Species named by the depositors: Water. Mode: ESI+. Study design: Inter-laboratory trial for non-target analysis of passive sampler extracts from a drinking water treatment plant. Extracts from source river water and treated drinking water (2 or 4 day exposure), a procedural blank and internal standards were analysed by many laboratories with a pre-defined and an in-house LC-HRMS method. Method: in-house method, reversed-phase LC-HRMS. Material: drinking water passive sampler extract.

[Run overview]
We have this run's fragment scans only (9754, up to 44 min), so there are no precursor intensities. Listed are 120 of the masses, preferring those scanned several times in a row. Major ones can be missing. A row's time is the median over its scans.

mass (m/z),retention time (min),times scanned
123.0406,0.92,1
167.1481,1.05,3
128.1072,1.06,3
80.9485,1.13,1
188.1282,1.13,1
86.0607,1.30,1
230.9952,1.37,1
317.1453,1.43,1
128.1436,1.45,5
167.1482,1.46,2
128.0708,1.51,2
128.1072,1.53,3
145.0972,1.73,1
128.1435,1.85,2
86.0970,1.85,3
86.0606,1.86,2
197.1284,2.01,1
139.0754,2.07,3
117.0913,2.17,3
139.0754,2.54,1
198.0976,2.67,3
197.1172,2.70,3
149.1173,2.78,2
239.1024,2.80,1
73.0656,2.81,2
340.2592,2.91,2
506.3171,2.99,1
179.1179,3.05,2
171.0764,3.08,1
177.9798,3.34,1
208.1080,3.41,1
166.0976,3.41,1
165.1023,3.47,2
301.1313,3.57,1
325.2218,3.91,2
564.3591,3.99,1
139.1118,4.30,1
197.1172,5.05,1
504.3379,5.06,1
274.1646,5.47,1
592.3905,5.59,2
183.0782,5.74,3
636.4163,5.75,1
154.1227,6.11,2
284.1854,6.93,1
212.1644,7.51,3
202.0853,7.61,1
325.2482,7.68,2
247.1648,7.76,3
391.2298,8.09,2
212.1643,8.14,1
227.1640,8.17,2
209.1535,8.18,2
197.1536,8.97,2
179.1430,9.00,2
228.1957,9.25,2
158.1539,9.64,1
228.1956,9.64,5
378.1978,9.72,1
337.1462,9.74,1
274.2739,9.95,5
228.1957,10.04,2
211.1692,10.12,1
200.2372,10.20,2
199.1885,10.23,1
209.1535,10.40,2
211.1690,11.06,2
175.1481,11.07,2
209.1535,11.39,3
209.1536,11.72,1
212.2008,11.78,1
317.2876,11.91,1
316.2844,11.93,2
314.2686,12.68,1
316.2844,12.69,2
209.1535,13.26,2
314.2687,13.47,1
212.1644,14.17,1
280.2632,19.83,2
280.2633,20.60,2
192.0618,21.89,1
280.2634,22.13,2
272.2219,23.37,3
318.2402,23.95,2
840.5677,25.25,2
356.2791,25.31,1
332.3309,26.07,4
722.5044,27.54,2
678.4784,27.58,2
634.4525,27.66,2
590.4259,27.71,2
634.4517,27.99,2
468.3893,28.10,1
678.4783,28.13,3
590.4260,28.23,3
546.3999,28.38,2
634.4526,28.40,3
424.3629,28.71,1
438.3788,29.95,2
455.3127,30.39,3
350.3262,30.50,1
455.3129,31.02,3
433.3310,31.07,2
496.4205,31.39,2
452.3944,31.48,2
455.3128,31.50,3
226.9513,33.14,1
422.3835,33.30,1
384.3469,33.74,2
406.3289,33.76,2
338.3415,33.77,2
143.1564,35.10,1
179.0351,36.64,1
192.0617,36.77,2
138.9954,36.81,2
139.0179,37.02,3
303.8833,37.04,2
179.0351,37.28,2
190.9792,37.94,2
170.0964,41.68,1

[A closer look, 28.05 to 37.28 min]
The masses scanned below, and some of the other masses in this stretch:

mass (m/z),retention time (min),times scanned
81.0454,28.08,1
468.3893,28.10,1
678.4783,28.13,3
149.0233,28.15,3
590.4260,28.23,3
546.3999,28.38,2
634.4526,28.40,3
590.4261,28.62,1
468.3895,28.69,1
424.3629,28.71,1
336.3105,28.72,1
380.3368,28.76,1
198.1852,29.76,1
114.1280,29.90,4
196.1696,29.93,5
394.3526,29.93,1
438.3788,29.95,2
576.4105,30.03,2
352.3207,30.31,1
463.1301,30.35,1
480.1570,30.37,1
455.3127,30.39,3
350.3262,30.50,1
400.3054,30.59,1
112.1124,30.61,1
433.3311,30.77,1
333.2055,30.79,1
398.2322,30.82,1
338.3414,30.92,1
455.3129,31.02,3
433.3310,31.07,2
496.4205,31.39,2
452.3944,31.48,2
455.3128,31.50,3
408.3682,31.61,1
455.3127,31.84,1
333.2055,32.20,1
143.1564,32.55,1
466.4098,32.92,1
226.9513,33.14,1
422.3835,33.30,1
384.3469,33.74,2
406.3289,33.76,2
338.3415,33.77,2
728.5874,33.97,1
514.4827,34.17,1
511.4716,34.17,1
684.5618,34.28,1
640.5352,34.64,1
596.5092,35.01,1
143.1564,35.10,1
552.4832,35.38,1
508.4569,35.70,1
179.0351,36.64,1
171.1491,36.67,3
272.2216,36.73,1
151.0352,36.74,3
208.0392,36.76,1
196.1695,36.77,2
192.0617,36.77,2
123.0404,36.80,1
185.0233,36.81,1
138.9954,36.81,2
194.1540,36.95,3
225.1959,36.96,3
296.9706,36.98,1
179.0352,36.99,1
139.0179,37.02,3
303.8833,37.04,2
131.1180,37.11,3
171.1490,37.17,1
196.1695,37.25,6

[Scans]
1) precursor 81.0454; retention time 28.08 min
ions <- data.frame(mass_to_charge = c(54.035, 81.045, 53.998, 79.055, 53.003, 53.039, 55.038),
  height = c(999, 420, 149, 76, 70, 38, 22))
Neutral losses: HCN to 54.035. No confident formula. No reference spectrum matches.

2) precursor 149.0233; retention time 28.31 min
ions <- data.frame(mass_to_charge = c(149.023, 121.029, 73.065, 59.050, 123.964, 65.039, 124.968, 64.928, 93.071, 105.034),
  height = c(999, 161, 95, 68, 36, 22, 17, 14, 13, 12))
Composition C8H5O3+; not identified further. Possibly formed in the source.

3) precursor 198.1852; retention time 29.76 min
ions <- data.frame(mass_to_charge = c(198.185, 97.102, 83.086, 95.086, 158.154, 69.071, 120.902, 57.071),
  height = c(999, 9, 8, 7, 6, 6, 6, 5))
C12H24NO+; most likely C12H23NO as [M+H]+. No structure assigned.
Assigned peaks:
  57.071 = C4H9+
  69.071 = C5H9+
  83.086 = C6H11+
  95.086 = C7H11+
  97.102 = C7H13+
  158.154 = C9H20NO+ (loss of C3H4)
  198.185 = C12H24NO+ precursor

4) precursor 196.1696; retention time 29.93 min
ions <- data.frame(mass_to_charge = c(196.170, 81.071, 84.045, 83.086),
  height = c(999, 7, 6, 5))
C12H22NO+; most likely C12H21NO as [M+H]+. No structure assigned.
Assigned peaks:
  81.071 = C6H9+
  83.086 = C6H11+
  84.045 = C4H6NO+
  196.170 = C12H22NO+ precursor

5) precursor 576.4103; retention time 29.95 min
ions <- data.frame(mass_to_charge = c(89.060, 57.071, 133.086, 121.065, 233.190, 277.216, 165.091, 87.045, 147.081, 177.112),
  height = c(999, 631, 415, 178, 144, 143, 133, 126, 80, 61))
[M+NH4]+ of C30H54O9, probably Anapoe-X-114, CC(C)(C)CC(C)(C)c1ccc(OCCOCCOCCOCCOCCOCCOCCOCCO)cc1. Class: Benzene and substituted derivatives.
Assigned peaks:
  57.071 = C4H9+ (piece *C(C)(C)C)
  87.045 = C4H7O2+
  89.060 = C4H9O2+ (piece *CCOCCO)
  121.065 = C8H9O+
  133.086 = C6H13O3+ (piece *CCOCCOCCO)
  147.081 = C10H11O+
  165.091 = C10H13O2+
  177.112 = C8H17O4+ (piece *CCOCCOCCOCCO)
  233.190 = C16H25O+ (piece *CCOc1ccc(C(C)(C)CC(C)(C)C)cc1)
  277.216 = C18H29O2+ (piece *CCOCCOc1ccc(C(C)(C)CC(C)(C)C)cc1)
Chance of each structure for C30H54O9 [M+NH4]+:
  0.72 Anapoe-X-114, CC(C)(C)CC(C)(C)c1ccc(OCCOCCOCCOCCOCCOCCOCCOCCO)cc1
  0.28 not listed

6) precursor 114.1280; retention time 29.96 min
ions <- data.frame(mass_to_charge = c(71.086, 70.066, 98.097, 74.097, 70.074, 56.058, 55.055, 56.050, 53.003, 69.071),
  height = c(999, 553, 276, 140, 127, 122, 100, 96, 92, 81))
Best ion formula, uncertain: C7H16N+.
Assigned peaks:
  55.055 = C4H7+ (loss of C3H9N)
  56.050 = C3H6N+ (loss of C4H10)
  69.071 = C5H9+ (loss of C2H7N)
  70.066 = C4H8N+ (loss of C3H8)
  71.086 = C5H11+ (loss of C2H5N)
  74.097 = C4H12N+ (loss of C3H4)
  98.097 = C6H12N+ (loss of CH4)

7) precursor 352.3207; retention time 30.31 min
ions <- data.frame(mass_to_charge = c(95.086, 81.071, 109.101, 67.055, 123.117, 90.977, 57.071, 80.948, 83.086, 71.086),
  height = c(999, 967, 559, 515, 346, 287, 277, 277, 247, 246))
A weak lead: FA 22:3, C22H38O2, [M+NH4]+.
Assigned peaks:
  57.071 = C4H9+
  67.055 = C5H7+
  71.086 = C5H11+
  81.071 = C6H9+
  83.086 = C6H11+
  95.086 = C7H11+
  109.101 = C8H13+
  123.117 = C9H15+

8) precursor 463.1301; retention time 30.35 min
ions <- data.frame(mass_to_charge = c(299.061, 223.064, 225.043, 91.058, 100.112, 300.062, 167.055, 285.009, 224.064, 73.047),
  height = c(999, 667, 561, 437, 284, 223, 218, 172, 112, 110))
Reads as siloxane background ion.

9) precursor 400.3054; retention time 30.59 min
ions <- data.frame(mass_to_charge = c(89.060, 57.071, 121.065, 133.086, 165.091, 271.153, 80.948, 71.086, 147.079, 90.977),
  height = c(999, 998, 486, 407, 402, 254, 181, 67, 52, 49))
[M+NH4]+ of C22H38O5, probably Triton X-45(n=4), CC(C)(C)CC(C)(C)c1ccc(OCCOCCOCCOCCO)cc1. Class: Benzene and substituted derivatives.
Assigned peaks:
  57.071 = C4H9+ (piece *C(C)(C)C)
  71.086 = C5H11+ (piece *CC(C)(C)C)
  121.065 = C8H9O+
  165.091 = C10H13O2+
  271.153 = C14H23O5+ (piece *c1ccc(OCCOCCOCCOCCO)cc1)
Chance of each structure for C22H38O5 [M+NH4]+:
  0.72 Triton X-45(n=4), CC(C)(C)CC(C)(C)c1ccc(OCCOCCOCCOCCO)cc1
  0.28 not listed

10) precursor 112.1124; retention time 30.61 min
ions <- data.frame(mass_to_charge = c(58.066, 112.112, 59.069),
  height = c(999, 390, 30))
Best ion formula, uncertain: C7H14N+. This spectrum alone may not be enough to confirm it.
Assigned peaks:
  58.066 = C3H8N+ (loss of C4H6)
  112.112 = C7H14N+ precursor
Chance of each structure for C7H14N [M]+:
  0.22 1,1-dimethyl-3,6-dihydro-2H-pyridin-1-ium, C[N+]1(C)CC=CCC1
  0.78 not listed

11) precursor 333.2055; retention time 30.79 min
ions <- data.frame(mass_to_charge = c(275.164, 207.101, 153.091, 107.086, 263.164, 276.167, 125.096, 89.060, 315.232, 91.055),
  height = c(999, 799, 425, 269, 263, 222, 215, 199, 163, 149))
Tentatively Cannabichromanon, CCCCCc1cc(O)c2c(c1)OC(C)(C)C(CCC(C)=O)C2=O or a related isomer (C20H28O4, [M+H]+). Class: Benzopyrans.
Assigned peaks:
  91.055 = C7H7+
  107.086 = C8H11+
  125.096 = C8H13O+
  153.091 = C9H13O2+
  207.101 = C12H15O3+
  263.164 = C16H23O3+ (loss of C4H6O)
  275.164 = C17H23O3+ (loss of C3H6O)
Chance of each structure for C20H28O4 [M+H]+:
  0.33 Cannabichromanon, CCCCCc1cc(O)c2c(c1)OC(C)(C)C(CCC(C)=O)C2=O
  0.67 not listed

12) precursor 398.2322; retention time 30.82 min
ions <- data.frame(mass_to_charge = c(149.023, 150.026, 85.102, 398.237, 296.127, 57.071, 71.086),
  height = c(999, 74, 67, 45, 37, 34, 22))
Composition C24H32NO4+; not identified further. Class: Benzene and substituted derivatives.
Assigned peaks:
  85.102 = C6H13+
  149.023 = C8H5O3+
  398.237 = C24H32NO4+ precursor

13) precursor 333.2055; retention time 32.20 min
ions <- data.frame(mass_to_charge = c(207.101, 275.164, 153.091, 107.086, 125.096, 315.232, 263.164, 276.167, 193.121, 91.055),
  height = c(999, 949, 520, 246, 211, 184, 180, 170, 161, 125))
Tentatively Cannabichromanon, CCCCCc1cc(O)c2c(c1)OC(C)(C)C(CCC(C)=O)C2=O or a related isomer (C20H28O4, [M+H]+). Class: Benzopyrans.
Assigned peaks:
  91.055 = C7H7+
  107.086 = C8H11+
  125.096 = C8H13O+
  153.091 = C9H13O2+
  207.101 = C12H15O3+
  263.164 = C16H23O3+ (loss of C4H6O)
  275.164 = C17H23O3+ (loss of C3H6O)
Chance of each structure for C20H28O4 [M+H]+:
  0.33 Cannabichromanon, CCCCCc1cc(O)c2c(c1)OC(C)(C)C(CCC(C)=O)C2=O
  0.67 not listed

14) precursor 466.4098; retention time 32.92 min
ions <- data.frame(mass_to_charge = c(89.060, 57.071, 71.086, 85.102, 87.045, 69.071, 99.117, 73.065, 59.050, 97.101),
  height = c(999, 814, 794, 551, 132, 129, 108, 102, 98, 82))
Tentatively CCCCCCCCCCCCCCCOCCOCCOCCOCCOCCO or a related isomer (C25H52O6, [M+NH4]+). Class: Organooxygen compounds.
Assigned peaks:
  57.071 = C4H9+
  59.050 = C3H7O+
  69.071 = C5H9+
  71.086 = C5H11+
  73.065 = C4H9O+
  85.102 = C6H13+
  87.045 = C4H7O2+
  97.101 = C7H13+
  99.117 = C7H15+
Chance of each structure for C25H52O6 [M+NH4]+:
  0.13 CCCCCCCCCCCCCCCOCCOCCOCCOCCOCCO
  0.05 CCCCCCCCCCCCCOCC(C)OCC(C)OCCOCCOCCO
  0.82 not listed

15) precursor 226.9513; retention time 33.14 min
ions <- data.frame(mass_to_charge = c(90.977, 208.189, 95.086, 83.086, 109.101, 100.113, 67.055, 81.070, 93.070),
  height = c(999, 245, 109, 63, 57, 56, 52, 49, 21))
Reads as salt cluster ion.

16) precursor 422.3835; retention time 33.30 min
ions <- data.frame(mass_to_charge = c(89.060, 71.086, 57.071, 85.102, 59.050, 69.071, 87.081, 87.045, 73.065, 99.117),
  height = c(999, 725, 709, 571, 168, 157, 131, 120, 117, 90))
C23H52NO5+; most likely C23H48O5 as [M+NH4]+. No structure assigned. Class: Organooxygen compounds.
Assigned peaks:
  57.071 = C4H9+
  59.050 = C3H7O+
  69.071 = C5H9+
  71.086 = C5H11+
  73.065 = C4H9O+
  85.102 = C6H13+
  87.045 = C4H7O2+
  87.081 = C5H11O+
  99.117 = C7H15+

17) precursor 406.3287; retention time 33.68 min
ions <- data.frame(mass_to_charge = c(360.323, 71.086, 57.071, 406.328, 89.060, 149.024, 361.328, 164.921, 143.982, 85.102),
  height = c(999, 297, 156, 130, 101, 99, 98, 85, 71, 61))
Composition C23H45NNaO3+; not identified further. This ion alone may not settle the call.

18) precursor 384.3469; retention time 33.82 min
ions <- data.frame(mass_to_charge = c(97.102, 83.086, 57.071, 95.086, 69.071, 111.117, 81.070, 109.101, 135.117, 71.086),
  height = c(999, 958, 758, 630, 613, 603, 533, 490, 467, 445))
C23H46NO3+; most likely C23H45NO3 as [M+H]+. No structure assigned.
Assigned peaks:
  57.071 = C4H9+
  69.071 = C5H9+
  71.086 = C5H11+
  81.070 = C6H9+
  83.086 = C6H11+
  95.086 = C7H11+
  97.102 = C7H13+
  109.101 = C8H13+
  111.117 = C8H15+
  135.117 = C10H15+

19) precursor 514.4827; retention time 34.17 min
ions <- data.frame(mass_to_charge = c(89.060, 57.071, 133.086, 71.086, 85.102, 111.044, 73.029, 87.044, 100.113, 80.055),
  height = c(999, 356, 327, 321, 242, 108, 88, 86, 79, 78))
Best ion formula, uncertain: C31H64NO4+.
Assigned peaks:
  57.071 = C4H9+
  71.086 = C5H11+
  73.029 = C3H5O2+
  85.102 = C6H13+
  87.044 = C4H7O2+
  111.044 = C6H7O2+

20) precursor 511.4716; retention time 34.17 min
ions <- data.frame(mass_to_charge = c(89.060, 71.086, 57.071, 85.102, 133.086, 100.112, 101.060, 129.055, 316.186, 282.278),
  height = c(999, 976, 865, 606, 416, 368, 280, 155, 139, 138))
Best ion formula, uncertain: C32H63O4+. This spectrum alone may not be enough to confirm it.
Assigned peaks:
  57.071 = C4H9+
  71.086 = C5H11+
  85.102 = C6H13+
  101.060 = C5H9O2+
  129.055 = C6H9O3+

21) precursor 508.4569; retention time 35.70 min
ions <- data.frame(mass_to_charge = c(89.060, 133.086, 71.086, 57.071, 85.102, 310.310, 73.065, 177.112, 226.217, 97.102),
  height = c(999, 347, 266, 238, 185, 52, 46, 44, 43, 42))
C28H62NO6+; most likely C28H58O6 as [M+NH4]+. No structure assigned. Class: Organooxygen compounds.
Assigned peaks:
  57.071 = C4H9+
  71.086 = C5H11+
  73.065 = C4H9O+
  85.102 = C6H13+
  97.102 = C7H13+
  226.217 = C14H28NO+
Chance of each structure for C28H58O6 [M+NH4]+:
  0.49 2-[2-[2-[2-(2-octadecoxyethoxy)ethoxy]ethoxy]ethoxy]ethanol, CCCCCCCCCCCCCCCCCCOCCOCCOCCOCCOCCO
  0.51 not listed

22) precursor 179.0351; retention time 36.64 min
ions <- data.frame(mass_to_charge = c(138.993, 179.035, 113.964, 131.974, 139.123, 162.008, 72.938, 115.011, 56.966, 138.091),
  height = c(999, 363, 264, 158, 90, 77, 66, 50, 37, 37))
Reads as iron adduct ion (FeC3H13N3O2+).

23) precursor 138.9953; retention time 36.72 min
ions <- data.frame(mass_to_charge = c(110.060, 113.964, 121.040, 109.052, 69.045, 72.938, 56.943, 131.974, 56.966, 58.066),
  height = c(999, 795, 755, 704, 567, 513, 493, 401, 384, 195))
No confident formula. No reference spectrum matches.

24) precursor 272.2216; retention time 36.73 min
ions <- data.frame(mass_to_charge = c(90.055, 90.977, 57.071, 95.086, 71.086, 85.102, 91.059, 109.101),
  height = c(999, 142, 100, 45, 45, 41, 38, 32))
[M+H]+ of C15H29NO3; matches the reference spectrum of CCCCCCCCCCCC(=O)NC(C)C(=O)O. Alternative with the same formula: N-Dodecanoyl-N-methylglycine.
Assigned peaks:
  57.071 = C4H9+
  71.086 = C5H11+
  85.102 = C6H13+
  90.055 = C3H8NO2+
  95.086 = C7H11+
  109.101 = C8H13+

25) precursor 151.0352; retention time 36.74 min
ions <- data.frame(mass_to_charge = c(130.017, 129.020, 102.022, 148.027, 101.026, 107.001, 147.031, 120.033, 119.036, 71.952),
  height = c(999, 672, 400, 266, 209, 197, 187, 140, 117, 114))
Reads as magnesium adduct ion (MgC5H7N2O2+). This scan alone may not settle the call.

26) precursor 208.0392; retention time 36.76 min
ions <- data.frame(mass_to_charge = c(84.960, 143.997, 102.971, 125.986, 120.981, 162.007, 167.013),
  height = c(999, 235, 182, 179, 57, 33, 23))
Reads as calcium adduct ion (CaC7H10N3O2+).

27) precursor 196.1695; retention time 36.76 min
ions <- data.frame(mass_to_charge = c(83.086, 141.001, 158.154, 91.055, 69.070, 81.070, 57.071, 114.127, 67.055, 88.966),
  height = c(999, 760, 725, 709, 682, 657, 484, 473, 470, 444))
Composition C12H22NO+; not identified further. Class: Benzene and substituted derivatives.
Assigned peaks:
  57.071 = C4H9+
  67.055 = C5H7+
  69.070 = C5H9+
  81.070 = C6H9+
  83.086 = C6H11+
  91.055 = C7H7+
  114.127 = C7H16N+ (loss of C5H6O)
  158.154 = C9H20NO+ (loss of C3H2)

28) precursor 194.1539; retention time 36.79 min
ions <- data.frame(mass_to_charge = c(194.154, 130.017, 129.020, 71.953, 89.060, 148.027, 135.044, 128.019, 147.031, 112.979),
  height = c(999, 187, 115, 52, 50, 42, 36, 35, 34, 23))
Best ion formula, uncertain: C12H20NO+. This spectrum alone may not be enough to confirm it.

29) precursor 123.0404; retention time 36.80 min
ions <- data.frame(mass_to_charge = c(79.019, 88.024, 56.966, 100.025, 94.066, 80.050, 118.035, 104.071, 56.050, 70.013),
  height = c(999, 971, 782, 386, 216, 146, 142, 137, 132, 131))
No confident formula. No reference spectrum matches.

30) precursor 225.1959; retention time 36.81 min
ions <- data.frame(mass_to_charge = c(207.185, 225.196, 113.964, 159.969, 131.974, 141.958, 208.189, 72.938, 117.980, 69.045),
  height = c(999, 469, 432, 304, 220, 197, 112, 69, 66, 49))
C13H25N2O+; most likely C13H24N2O as [M+H]+. No structure assigned.

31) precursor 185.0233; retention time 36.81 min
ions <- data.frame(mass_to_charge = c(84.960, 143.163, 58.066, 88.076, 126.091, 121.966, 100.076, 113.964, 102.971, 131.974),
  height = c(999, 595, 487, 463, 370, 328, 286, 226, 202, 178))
No confident formula. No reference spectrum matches.

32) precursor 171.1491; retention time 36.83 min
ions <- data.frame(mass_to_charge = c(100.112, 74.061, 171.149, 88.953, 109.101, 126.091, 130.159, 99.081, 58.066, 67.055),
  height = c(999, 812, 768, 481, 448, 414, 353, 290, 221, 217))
C9H19N2O+; most likely C9H18N2O as [M+H]+. No structure assigned.
Assigned peaks:
  58.066 = C3H8N+
  67.055 = C5H7+
  74.061 = C3H8NO+ (loss of C6H11N)
  99.081 = C6H11O+ (loss of C3H8N2)
  100.112 = C6H14N+ (loss of C3H5NO)
  109.101 = C8H13+ (loss of CH6N2O)
  126.091 = C7H12NO+ (loss of C2H7N)
  171.149 = C9H19N2O+ precursor

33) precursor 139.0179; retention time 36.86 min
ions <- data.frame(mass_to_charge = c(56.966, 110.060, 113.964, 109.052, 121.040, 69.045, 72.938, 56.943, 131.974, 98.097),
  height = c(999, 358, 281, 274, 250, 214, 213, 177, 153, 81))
Reads as inorganic or metal-containing ion.

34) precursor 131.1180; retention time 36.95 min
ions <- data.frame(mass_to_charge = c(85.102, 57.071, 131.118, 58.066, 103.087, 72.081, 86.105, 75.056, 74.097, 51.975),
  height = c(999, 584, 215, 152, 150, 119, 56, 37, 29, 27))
C6H15N2O+; most likely C6H14N2O as [M+H]+. No structure assigned.
Assigned peaks:
  57.071 = C4H9+ (loss of C2H6N2O)
  58.066 = C3H8N+ (loss of C3H7NO)
  72.081 = C4H10N+ (loss of C2H5NO)
  103.087 = C4H11N2O+ (loss of C2H4)
  131.118 = C6H15N2O+ precursor
Chance of each structure for C6H14N2O [M+H]+:
  0.31 N-butyl-N-ethylnitrous amide, CCCCN(CC)N=O
  0.69 not listed

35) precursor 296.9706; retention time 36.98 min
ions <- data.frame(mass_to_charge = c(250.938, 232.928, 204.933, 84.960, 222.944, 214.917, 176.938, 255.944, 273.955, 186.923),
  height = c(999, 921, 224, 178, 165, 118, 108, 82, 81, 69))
Reads as inorganic or metal-containing ion.

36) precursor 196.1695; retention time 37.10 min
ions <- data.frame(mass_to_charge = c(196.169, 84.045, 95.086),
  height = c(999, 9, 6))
Composition C12H22NO+; not identified further.
Assigned peaks:
  84.045 = C4H6NO+
  95.086 = C7H11+
  196.169 = C12H22NO+ precursor

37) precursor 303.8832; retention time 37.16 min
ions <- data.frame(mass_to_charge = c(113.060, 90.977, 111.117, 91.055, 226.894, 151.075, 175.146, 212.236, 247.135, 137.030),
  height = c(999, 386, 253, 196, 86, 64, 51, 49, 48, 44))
No confident formula. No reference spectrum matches.

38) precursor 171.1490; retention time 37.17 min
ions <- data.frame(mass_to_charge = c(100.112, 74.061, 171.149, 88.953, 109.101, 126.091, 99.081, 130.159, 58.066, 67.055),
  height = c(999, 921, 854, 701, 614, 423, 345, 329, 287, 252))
C9H19N2O+; most likely C9H18N2O as [M+H]+. No structure assigned.
Assigned peaks:
  58.066 = C3H8N+
  67.055 = C5H7+
  74.061 = C3H8NO+ (loss of C6H11N)
  99.081 = C6H11O+ (loss of C3H8N2)
  100.112 = C6H14N+ (loss of C3H5NO)
  109.101 = C8H13+ (loss of CH6N2O)
  126.091 = C7H12NO+ (loss of C2H7N)
  171.149 = C9H19N2O+ precursor

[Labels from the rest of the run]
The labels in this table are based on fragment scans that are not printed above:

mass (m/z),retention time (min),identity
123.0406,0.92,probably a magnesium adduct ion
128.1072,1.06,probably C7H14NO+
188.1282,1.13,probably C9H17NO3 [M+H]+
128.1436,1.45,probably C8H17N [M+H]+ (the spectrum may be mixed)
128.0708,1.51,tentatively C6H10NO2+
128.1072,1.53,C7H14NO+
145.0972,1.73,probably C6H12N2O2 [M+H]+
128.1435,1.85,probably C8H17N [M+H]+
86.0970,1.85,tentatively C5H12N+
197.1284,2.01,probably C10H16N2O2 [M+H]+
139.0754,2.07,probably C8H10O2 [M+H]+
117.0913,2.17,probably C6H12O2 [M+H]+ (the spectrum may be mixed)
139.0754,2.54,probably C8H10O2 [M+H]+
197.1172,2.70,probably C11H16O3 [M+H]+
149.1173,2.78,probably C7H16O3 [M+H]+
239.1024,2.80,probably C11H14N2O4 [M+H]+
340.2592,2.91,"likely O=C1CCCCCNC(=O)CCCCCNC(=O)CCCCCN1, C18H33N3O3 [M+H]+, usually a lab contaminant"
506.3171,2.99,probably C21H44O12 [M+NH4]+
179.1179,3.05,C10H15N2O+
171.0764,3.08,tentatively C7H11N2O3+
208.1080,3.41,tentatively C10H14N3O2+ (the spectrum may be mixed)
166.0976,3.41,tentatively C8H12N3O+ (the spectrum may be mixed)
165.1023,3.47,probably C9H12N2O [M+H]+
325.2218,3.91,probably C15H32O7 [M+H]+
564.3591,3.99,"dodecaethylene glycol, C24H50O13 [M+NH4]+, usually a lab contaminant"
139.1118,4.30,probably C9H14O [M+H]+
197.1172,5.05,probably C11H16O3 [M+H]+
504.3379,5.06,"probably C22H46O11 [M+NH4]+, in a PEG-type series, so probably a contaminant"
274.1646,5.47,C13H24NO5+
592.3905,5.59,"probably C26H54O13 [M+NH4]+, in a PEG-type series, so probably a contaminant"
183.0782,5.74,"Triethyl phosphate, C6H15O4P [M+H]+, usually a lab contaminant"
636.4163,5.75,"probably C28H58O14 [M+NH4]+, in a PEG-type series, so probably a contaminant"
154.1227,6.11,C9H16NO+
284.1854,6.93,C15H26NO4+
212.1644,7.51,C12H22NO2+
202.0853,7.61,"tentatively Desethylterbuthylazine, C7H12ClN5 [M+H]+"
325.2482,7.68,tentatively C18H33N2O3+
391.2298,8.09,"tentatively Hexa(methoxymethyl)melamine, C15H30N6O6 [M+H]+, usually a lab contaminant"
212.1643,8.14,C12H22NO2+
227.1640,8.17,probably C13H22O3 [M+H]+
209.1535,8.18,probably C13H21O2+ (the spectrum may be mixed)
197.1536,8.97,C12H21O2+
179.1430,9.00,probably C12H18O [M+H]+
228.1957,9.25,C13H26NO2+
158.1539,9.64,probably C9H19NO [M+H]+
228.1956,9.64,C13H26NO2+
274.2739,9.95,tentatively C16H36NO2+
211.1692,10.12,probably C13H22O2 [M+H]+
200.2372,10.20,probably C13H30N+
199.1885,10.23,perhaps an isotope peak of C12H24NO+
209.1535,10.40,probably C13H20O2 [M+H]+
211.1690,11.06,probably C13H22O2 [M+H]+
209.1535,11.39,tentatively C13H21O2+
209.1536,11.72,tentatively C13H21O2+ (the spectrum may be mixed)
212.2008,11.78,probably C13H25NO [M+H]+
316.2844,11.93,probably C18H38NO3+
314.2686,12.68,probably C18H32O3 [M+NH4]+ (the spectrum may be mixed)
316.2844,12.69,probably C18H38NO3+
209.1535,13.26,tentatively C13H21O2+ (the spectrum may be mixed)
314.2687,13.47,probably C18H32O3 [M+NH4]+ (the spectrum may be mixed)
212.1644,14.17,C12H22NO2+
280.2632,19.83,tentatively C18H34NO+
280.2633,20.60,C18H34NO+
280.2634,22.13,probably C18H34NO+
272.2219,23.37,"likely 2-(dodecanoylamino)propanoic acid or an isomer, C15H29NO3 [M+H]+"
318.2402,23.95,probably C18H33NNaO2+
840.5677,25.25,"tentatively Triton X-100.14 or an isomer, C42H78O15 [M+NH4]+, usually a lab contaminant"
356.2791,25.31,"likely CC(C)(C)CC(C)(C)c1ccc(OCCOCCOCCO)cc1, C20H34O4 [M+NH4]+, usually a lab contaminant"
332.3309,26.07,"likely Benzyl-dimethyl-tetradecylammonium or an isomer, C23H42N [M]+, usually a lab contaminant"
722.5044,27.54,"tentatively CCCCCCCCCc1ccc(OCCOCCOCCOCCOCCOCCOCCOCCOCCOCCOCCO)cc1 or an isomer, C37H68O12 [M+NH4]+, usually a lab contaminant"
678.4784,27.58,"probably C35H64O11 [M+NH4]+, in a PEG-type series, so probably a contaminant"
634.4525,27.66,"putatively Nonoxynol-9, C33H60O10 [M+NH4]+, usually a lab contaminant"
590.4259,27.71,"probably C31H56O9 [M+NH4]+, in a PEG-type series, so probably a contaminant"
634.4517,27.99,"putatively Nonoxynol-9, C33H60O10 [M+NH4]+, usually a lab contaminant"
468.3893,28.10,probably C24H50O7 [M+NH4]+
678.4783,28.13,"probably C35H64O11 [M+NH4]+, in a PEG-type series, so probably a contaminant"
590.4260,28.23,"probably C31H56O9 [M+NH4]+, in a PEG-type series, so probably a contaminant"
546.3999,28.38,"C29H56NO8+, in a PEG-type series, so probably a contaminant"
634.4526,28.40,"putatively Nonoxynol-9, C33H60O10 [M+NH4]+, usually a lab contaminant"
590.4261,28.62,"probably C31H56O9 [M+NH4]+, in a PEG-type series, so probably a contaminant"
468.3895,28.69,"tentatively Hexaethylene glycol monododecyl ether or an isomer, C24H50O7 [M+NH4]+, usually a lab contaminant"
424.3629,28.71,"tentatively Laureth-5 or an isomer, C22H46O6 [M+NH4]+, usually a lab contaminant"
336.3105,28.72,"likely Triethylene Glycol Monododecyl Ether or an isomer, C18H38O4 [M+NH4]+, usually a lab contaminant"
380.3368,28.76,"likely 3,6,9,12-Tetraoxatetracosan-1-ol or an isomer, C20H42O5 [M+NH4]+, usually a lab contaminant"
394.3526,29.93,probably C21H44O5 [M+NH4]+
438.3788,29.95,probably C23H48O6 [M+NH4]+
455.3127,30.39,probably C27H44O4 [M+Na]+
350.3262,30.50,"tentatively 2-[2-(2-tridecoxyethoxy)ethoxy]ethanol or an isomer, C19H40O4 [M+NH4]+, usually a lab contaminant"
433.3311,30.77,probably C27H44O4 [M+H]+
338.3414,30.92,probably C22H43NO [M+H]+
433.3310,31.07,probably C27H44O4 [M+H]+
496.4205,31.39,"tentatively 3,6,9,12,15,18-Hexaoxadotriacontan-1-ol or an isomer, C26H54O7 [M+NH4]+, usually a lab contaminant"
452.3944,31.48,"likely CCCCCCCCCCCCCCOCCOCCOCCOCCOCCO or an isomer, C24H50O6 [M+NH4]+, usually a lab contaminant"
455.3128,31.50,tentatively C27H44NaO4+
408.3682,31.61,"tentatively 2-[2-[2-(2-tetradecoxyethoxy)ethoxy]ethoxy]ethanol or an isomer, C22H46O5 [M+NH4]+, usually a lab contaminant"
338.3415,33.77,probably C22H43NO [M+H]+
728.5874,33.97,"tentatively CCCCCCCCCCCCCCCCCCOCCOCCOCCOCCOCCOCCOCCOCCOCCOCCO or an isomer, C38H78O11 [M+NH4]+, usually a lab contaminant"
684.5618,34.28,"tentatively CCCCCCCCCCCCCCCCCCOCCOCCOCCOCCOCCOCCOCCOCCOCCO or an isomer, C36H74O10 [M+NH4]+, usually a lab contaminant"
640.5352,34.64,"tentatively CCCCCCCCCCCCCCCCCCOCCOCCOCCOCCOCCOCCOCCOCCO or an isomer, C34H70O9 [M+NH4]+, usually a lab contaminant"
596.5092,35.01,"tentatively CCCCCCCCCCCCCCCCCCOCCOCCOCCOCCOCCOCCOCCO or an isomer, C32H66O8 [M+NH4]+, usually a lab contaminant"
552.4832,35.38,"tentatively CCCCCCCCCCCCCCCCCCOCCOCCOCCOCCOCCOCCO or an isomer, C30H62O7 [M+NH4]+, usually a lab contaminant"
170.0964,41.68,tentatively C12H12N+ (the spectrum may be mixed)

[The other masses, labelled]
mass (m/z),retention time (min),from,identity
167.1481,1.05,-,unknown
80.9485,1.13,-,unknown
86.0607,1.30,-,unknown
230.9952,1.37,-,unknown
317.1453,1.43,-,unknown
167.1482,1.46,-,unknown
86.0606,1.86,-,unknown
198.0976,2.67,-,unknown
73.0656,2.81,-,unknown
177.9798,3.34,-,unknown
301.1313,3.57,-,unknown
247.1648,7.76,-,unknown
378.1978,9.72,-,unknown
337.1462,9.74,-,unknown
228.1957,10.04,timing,probably [M+NH4]+ of the molecule that gives 211.1692 (C13H22O2)
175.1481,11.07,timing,probably [M+H-2H2O]+ of the molecule that gives 211.1690 (C13H22O2)
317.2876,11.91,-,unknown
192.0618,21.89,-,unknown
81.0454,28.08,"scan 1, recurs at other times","unknown (perhaps background, or a peak's tail)"
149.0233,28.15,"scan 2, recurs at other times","probably C8H5O3+ (perhaps background, or a peak's tail)"
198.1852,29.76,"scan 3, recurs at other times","probably C12H23NO [M+H]+ (perhaps background, or a peak's tail)"
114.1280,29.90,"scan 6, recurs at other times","tentatively C7H16N+ (perhaps background, or a peak's tail)"
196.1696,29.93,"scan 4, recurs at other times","probably C12H21NO [M+H]+ (perhaps background, or a peak's tail)"
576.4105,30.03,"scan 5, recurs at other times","likely Anapoe-X-114, C30H54O9 [M+NH4]+, usually a lab contaminant (perhaps background, or a peak's tail)"
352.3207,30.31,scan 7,"tentatively FA 22:3, C22H38O2 [M+NH4]+"
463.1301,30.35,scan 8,probably a siloxane background ion
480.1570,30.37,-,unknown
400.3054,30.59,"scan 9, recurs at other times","likely Triton X-45(n=4), C22H38O5 [M+NH4]+, usually a lab contaminant (perhaps background, or a peak's tail)"
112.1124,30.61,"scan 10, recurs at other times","tentatively C7H14N+ (perhaps background, or a peak's tail)"
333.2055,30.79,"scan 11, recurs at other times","tentatively Cannabichromanon or an isomer, C20H28O4 [M+H]+ (perhaps background, or a peak's tail)"
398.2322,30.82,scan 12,C24H32NO4+
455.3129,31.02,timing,probably [M+Na]+ of the molecule that gives 433.3310 (C27H44O4)
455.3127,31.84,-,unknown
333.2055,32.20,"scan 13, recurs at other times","tentatively Cannabichromanon or an isomer, C20H28O4 [M+H]+ (perhaps background, or a peak's tail)"
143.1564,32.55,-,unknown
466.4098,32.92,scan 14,"tentatively CCCCCCCCCCCCCCCOCCOCCOCCOCCOCCO or an isomer, C25H52O6 [M+NH4]+, usually a lab contaminant"
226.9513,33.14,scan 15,probably a salt cluster ion
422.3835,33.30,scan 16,probably C23H48O5 [M+NH4]+
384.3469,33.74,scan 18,probably C23H45NO3 [M+H]+
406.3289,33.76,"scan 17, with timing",probably [M+Na]+ of the molecule that gives 384.3469 (C23H45NO3)
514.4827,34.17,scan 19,tentatively C31H64NO4+
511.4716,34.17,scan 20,tentatively C32H63O4+
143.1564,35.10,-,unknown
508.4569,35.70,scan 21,"probably C28H58O6 [M+NH4]+, in a PEG-type series, so probably a contaminant"
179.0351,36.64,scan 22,probably an iron adduct ion
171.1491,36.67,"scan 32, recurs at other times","probably C9H18N2O [M+H]+ (perhaps background, or a peak's tail)"
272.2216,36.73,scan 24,"putatively CCCCCCCCCCCC(=O)NC(C)C(=O)O or an isomer, C15H29NO3 [M+H]+"
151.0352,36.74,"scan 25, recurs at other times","probably a magnesium adduct ion (perhaps background, or a peak's tail)"
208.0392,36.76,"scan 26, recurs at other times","probably a calcium adduct ion (perhaps background, or a peak's tail)"
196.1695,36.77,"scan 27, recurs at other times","C12H22NO+ (perhaps background, or a peak's tail)"
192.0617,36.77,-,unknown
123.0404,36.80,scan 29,unknown
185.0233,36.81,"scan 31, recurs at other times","unknown (perhaps background, or a peak's tail)"
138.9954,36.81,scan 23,unknown
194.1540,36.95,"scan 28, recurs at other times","tentatively C12H20NO+ (perhaps background, or a peak's tail)"
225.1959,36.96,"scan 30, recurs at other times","probably C13H24N2O [M+H]+ (perhaps background, or a peak's tail)"
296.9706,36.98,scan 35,probably an inorganic or metal-containing ion
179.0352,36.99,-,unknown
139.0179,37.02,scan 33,probably an inorganic or metal-containing ion
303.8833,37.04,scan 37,unknown
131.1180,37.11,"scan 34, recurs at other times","probably C6H14N2O [M+H]+ (perhaps background, or a peak's tail)"
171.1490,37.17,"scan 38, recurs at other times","probably C9H18N2O [M+H]+ (perhaps background, or a peak's tail)"
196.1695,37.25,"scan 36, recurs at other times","C12H22NO+ (perhaps background, or a peak's tail)"
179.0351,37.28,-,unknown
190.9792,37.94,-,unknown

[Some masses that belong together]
- At 10.12 min, 2 masses probably come from one molecule, C13H22O2: 211.1692 [M+H]+ and 228.1957 [M+NH4]+.
- At 11.06 min, 2 masses probably come from one molecule, C13H22O2: 211.1690 [M+H]+ and 175.1481 [M+H-2H2O]+.
- At 31.07 min, 2 masses probably come from one molecule, C27H44O4: 433.3310 [M+H]+ and 455.3129 [M+Na]+.
- At 33.74 min, 2 masses probably come from one molecule, C23H45NO3: 384.3469 [M+H]+ and 406.3289 [M+Na]+.